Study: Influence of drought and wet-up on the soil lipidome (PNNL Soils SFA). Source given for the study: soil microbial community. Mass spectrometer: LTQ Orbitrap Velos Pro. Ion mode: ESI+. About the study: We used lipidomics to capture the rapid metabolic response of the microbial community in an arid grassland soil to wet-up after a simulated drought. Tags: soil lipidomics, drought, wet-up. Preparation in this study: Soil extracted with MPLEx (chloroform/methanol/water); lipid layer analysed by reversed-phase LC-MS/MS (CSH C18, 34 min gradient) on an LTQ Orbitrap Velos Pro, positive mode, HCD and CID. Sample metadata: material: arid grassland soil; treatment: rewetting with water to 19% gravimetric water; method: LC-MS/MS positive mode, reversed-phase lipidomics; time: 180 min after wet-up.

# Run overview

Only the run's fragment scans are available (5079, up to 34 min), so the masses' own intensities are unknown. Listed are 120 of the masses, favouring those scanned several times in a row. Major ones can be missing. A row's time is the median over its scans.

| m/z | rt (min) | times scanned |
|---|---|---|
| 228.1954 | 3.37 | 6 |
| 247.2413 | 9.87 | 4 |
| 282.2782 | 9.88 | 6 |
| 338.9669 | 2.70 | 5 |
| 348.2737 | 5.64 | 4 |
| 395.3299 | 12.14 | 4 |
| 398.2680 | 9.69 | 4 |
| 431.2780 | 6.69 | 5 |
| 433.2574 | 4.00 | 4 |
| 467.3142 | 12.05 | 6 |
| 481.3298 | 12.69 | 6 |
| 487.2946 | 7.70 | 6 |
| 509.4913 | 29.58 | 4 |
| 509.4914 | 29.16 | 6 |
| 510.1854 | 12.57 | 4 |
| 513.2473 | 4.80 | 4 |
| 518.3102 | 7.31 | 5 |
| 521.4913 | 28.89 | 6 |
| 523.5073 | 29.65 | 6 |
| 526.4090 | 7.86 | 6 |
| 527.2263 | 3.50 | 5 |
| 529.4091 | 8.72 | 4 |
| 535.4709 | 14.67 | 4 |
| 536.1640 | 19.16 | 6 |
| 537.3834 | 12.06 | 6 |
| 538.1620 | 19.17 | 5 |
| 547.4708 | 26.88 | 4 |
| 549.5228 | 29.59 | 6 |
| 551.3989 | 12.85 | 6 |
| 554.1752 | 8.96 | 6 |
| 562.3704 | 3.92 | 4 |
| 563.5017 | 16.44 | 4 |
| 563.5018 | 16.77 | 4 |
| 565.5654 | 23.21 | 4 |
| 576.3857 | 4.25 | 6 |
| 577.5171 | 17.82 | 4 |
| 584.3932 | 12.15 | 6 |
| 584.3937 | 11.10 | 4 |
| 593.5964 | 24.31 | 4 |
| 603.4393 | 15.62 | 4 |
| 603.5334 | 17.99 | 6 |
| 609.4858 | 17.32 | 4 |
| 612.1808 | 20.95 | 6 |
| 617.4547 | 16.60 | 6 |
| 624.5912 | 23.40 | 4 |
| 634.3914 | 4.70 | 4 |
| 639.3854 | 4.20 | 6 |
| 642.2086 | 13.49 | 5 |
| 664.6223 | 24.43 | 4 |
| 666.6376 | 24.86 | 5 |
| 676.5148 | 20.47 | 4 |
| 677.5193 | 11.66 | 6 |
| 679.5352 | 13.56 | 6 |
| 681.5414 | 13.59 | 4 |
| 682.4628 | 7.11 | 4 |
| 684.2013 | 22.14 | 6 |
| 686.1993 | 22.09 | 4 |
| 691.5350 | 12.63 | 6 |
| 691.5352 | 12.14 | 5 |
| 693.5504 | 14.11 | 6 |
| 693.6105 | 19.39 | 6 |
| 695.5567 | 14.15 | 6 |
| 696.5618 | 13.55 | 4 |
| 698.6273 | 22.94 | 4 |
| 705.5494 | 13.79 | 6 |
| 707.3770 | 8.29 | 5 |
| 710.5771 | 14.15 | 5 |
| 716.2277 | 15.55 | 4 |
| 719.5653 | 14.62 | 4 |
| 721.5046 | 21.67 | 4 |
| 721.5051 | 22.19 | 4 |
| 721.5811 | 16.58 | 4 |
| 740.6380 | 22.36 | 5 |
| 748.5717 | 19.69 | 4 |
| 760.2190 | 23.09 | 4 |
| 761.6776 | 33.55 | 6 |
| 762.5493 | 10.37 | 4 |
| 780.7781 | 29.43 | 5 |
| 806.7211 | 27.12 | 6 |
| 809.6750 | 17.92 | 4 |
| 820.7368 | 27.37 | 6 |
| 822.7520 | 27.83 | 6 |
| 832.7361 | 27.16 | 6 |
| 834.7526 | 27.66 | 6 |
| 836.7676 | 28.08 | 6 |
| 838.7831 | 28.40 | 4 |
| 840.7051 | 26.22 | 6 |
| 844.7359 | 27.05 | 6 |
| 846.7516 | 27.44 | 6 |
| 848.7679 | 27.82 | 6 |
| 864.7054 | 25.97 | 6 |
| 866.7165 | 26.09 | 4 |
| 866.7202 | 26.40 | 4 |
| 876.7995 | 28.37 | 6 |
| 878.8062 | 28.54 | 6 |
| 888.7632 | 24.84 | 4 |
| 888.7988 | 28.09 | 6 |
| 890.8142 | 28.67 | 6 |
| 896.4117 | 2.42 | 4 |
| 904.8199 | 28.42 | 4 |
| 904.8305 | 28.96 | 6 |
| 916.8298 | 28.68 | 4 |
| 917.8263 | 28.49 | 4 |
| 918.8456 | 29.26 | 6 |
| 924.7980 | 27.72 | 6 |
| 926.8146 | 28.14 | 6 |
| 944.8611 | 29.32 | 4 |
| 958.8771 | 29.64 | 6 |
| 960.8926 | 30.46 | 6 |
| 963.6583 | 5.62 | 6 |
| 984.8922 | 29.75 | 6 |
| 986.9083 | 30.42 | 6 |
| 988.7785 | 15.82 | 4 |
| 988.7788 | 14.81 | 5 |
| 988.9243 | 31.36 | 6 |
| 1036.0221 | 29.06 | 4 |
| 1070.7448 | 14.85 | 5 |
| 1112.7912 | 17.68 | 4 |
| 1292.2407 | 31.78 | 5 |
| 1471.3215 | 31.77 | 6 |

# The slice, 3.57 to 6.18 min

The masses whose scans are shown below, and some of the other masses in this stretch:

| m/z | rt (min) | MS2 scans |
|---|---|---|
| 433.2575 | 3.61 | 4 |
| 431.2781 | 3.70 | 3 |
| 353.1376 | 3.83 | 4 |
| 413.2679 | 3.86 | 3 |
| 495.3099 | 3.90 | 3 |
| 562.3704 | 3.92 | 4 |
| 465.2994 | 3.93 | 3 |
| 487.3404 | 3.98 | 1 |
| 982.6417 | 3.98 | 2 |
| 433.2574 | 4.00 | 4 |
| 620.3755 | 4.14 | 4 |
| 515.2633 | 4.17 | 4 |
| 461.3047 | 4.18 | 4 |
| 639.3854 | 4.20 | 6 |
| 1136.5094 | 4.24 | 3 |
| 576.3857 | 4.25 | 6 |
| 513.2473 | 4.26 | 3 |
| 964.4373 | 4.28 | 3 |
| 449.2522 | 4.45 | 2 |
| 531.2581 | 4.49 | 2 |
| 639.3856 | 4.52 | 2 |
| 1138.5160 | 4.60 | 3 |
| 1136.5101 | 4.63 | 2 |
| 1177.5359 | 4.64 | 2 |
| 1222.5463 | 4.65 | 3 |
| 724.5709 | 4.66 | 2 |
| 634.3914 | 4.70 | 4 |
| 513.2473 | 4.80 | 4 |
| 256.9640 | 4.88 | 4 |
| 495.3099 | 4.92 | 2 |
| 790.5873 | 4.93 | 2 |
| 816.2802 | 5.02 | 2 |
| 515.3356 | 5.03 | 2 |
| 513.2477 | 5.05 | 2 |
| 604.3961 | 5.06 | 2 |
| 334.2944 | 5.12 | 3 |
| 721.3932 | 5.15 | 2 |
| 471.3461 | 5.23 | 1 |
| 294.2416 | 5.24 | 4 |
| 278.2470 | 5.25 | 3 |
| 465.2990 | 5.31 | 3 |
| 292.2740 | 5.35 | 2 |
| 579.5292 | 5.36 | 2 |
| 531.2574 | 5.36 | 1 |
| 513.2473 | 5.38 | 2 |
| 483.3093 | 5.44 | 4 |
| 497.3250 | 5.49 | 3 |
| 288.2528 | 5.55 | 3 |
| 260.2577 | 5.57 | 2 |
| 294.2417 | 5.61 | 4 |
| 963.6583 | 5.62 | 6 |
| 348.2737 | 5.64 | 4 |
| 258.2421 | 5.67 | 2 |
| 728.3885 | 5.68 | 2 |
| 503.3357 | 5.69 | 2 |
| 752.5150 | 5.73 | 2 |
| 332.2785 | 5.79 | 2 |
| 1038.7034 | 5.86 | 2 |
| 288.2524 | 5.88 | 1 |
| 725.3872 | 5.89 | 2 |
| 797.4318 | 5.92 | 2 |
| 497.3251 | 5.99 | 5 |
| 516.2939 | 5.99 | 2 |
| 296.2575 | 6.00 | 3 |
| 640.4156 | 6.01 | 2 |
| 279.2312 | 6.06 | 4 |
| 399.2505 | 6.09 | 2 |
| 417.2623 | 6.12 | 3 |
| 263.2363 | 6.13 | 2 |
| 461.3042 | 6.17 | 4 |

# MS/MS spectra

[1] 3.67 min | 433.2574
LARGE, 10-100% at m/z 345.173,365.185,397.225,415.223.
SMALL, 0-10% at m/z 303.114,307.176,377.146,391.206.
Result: The ion is C25H37O6+. A better scan would help confirm this. Some main peaks are unassigned, so the spectrum may be mixed.

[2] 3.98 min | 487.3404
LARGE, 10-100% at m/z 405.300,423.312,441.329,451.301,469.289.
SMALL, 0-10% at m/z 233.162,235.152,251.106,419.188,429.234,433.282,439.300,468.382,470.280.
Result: Ion formula probably C30H47O5+. Some main peaks are unassigned, so the spectrum may be mixed.

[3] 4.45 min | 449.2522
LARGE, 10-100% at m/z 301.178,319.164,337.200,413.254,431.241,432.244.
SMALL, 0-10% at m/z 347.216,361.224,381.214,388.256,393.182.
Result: Ion formula probably C25H37O7+. (p = 0.61).
Annotated peaks:
- 301.178 C19H25O3+
- 337.200 C19H29O5+
- 431.241 C25H35O6+

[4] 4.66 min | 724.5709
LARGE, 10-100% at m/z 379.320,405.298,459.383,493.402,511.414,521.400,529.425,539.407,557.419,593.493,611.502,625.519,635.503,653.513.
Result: No annotation.

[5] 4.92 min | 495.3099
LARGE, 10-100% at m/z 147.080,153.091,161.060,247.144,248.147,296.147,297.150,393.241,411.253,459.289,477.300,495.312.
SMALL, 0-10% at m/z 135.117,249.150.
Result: Mass differences fit H2O to 477.300, 2 H2O to 459.289. Low-mass fragments fit 153.091 C9H13O2+, 135.117 C10H15+.

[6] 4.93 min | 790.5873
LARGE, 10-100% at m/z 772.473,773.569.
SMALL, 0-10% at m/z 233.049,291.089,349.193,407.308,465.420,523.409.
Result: The ion is C39H84NO14+. A better scan would help confirm this.

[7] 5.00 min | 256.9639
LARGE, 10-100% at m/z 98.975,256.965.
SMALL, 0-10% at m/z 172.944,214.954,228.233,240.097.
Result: Reads as inorganic or metal-containing ion. (p = 0.80)

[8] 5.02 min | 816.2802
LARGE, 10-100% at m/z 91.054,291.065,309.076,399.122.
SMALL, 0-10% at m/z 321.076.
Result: Ion formula probably C50H42NO10+. (p = 0.67).
Structure candidates for C50H38O10 [M+NH4]+, most likely first:
- O=C(Cc1ccccc1)Oc1c(OC(=O)Cc2ccccc2)c(-c2ccc(O)cc2)c(OC(=O)Cc2ccccc2)c(OC(=O)Cc2ccccc2)c1-c1ccc(O)cc1, p=45%
- something else, p=55%
Annotated peaks:
- 91.054 C7H7+
- 291.065 C18H11O4+
- 309.076 C18H13O5+
- 321.076 C19H13O5+
- 399.122 C25H19O5+

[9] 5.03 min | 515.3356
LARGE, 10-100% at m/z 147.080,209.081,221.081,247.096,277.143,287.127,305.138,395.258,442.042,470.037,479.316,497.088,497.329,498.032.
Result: Ion C31H47O6+, likely [M+H]+ of C31H46O6; structure open. (p = 0.84).
Annotated peaks:
- 147.080 C10H11O+
- 209.081 C11H13O4+
- 221.081 C12H13O4+
- 247.096 C14H15O4+
- 277.143 C16H21O4+
- 287.127 C17H19O4+
- 305.138 C17H21O5+
- 395.258 C26H35O3+
- 479.316 C31H43O4+

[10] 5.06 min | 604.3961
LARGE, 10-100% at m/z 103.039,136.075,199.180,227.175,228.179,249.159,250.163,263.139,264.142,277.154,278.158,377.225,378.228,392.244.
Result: Low-mass fragments fit 136.075 C8H10NO+, 103.039 C4H7O3+.

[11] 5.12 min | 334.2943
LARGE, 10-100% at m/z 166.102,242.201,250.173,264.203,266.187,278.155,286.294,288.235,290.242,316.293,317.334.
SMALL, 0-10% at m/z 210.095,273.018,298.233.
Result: Ion formula probably C18H40NO4+. A better scan would help confirm this. Some main peaks are unassigned, so the spectrum may be mixed.

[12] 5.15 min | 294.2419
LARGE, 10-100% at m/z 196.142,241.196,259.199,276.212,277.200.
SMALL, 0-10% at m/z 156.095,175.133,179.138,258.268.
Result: The ion is C18H32NO2+. A better scan would help confirm this. Some main peaks are unassigned, so the spectrum may be mixed.

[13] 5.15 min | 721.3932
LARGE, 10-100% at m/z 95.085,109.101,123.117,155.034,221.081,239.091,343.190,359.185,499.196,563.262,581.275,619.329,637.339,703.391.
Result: Candidate ion formulas, none certain: C42H57O10+ 0.53. The first would be C42H56O10 as [M+H]+. Under C42H57O10+: peaks explained: 581.275 C33H41O9+, 563.262 C33H39O8+, 499.196 C27H31O9+, 359.185 C21H27O5+, 343.190 C21H27O4+, 239.091 C12H15O5+, 221.081 C12H13O4+, 155.034 C7H7O4+, 123.117 C9H15+, 109.101 C8H13+, 95.085 C7H11+.

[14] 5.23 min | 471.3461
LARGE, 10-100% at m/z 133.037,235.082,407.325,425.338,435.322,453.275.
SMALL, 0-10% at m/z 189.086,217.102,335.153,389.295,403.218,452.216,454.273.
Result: Ion formula probably C30H47O4+. Some main peaks are unassigned, so the spectrum may be mixed.

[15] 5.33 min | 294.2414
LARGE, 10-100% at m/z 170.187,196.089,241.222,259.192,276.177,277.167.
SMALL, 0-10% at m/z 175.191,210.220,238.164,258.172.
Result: The ion is C18H32NO2+. A better scan would help confirm this. Some main peaks are unassigned, so the spectrum may be mixed.

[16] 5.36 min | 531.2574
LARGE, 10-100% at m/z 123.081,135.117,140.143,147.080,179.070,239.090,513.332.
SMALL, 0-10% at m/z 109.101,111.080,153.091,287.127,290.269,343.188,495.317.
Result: Low-mass fragments fit 153.091 C9H13O2+, 140.143 C9H18N+, 135.117 C10H15+, 123.081 C8H11O+, 109.101 C8H13+.

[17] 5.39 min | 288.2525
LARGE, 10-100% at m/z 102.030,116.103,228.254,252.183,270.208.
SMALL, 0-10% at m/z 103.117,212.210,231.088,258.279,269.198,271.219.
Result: Ion formula probably C16H34NO3+. Some main peaks are unassigned, so the spectrum may be mixed.

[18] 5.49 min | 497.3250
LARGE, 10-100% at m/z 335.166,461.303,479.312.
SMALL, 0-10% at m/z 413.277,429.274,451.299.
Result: Ion formula probably C31H45O5+. (p = 0.66).
Annotated peaks:
- 461.303 C31H41O3+
- 479.312 C31H43O4+

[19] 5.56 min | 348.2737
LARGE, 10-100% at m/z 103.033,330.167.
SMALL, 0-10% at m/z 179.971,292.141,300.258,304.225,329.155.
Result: Ion formula probably C18H38NO5+. A better scan would help confirm this. Some main peaks are unassigned, so the spectrum may be mixed.

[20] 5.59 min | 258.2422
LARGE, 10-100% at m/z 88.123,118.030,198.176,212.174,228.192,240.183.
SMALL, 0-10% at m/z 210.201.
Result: Ion formula probably C15H32NO2+. A better scan would help confirm this. Some main peaks are unassigned, so the spectrum may be mixed.

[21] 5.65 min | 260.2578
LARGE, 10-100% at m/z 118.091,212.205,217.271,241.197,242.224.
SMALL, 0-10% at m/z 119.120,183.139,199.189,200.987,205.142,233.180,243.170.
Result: Ion formula probably C15H34NO2+. Some main peaks are unassigned, so the spectrum may be mixed.

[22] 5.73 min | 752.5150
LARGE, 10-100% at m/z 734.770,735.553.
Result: The ion is C38H74NO13+. A better scan would help confirm this. Some main peaks are unassigned, so the spectrum may be mixed.

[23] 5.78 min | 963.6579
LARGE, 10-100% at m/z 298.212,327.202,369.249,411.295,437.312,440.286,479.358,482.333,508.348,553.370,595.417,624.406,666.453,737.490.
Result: Ion formula probably C48H87N10O10+. This ion alone may not settle the call. (p = 0.73).
Annotated peaks:
- 298.212 C15H28N3O3+
- 624.406 C30H54N7O7+

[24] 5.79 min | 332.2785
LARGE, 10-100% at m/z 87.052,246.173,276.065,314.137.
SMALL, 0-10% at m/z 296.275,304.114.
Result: Ion formula probably C18H38NO4+.

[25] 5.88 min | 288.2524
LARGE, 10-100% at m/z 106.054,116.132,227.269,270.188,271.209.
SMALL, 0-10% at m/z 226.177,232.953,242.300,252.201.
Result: Ion formula probably C16H34NO3+. Some main peaks are unassigned, so the spectrum may be mixed.

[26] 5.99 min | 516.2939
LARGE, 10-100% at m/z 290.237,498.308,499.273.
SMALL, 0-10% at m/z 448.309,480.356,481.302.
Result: Ion formula probably C29H42NO7+.

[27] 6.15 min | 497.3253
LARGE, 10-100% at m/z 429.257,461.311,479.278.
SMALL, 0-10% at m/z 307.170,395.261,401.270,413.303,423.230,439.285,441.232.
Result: The ion is C31H45O5+. A better scan would help confirm this. Some main peaks are unassigned, so the spectrum may be mixed.

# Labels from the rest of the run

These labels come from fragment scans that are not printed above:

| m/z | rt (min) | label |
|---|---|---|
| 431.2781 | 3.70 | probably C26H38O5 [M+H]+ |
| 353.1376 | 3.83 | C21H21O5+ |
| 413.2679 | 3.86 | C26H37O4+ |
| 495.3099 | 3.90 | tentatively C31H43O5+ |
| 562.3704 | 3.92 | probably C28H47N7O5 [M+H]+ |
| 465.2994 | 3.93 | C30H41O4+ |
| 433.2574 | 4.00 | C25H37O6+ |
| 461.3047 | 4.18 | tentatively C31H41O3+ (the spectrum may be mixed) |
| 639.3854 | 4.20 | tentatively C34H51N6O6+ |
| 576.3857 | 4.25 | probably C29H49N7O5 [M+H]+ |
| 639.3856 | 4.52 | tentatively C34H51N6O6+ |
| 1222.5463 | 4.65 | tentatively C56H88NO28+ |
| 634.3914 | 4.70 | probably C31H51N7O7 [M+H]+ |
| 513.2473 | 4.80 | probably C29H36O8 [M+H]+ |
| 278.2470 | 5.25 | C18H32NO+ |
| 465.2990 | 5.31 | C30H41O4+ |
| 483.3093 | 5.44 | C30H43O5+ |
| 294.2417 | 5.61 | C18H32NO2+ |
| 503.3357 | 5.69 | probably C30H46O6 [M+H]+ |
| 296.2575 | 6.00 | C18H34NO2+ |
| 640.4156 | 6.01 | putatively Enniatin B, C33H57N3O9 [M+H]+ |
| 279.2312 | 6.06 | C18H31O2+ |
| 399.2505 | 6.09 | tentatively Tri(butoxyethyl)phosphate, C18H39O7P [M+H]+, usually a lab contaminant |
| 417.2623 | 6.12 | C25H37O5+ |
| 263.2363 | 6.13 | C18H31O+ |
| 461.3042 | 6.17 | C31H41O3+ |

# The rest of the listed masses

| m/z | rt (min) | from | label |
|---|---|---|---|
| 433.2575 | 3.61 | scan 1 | probably C25H37O6+ (the spectrum may be mixed) |
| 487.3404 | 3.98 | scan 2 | tentatively C30H47O5+ (the spectrum may be mixed) |
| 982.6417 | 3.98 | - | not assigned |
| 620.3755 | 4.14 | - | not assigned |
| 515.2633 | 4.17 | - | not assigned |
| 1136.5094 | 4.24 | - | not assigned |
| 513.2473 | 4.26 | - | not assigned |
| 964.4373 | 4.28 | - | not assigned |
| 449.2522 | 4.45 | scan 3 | tentatively C25H37O7+ |
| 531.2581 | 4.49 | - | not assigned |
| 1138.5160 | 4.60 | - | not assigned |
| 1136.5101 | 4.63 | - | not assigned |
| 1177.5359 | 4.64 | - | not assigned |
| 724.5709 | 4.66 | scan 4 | not assigned |
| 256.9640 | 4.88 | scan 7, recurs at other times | probably an inorganic or metal-containing ion (perhaps background, or a peak's tail) |
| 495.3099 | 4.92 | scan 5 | not assigned |
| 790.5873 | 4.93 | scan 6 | probably C39H84NO14+ |
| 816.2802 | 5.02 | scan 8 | tentatively C50H42NO10+ |
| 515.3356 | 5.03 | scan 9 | probably C31H46O6 [M+H]+ |
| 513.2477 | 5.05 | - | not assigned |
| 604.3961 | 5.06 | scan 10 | not assigned |
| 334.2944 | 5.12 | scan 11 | tentatively C18H40NO4+ (the spectrum may be mixed) |
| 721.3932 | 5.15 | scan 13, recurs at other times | not assigned (perhaps background, or a peak's tail) |
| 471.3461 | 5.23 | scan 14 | tentatively C30H47O4+ (the spectrum may be mixed) |
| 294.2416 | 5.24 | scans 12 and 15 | probably C18H32NO2+ (the spectrum may be mixed) |
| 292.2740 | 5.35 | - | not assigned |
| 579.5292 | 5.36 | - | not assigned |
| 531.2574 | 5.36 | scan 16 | not assigned |
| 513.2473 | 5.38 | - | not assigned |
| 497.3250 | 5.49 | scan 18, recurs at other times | tentatively C31H45O5+ (perhaps background, or a peak's tail) |
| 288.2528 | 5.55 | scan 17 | tentatively C16H34NO3+ (the spectrum may be mixed) |
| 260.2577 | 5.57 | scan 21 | tentatively C15H34NO2+ (the spectrum may be mixed) |
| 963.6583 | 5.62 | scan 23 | tentatively C48H87N10O10+ |
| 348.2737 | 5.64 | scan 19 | tentatively C18H38NO5+ (the spectrum may be mixed) |
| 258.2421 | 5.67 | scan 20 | tentatively C15H32NO2+ (the spectrum may be mixed) |
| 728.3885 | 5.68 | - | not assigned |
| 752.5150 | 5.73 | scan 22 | probably C38H74NO13+ (the spectrum may be mixed) |
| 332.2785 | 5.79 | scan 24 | tentatively C18H38NO4+ |
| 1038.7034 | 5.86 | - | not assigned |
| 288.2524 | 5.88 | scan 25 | tentatively C16H34NO3+ (the spectrum may be mixed) |
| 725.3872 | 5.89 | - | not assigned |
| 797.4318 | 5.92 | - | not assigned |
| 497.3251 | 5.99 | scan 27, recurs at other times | probably C31H45O5+ (the spectrum may be mixed) (perhaps background, or a peak's tail) |
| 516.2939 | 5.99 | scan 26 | tentatively C29H42NO7+ |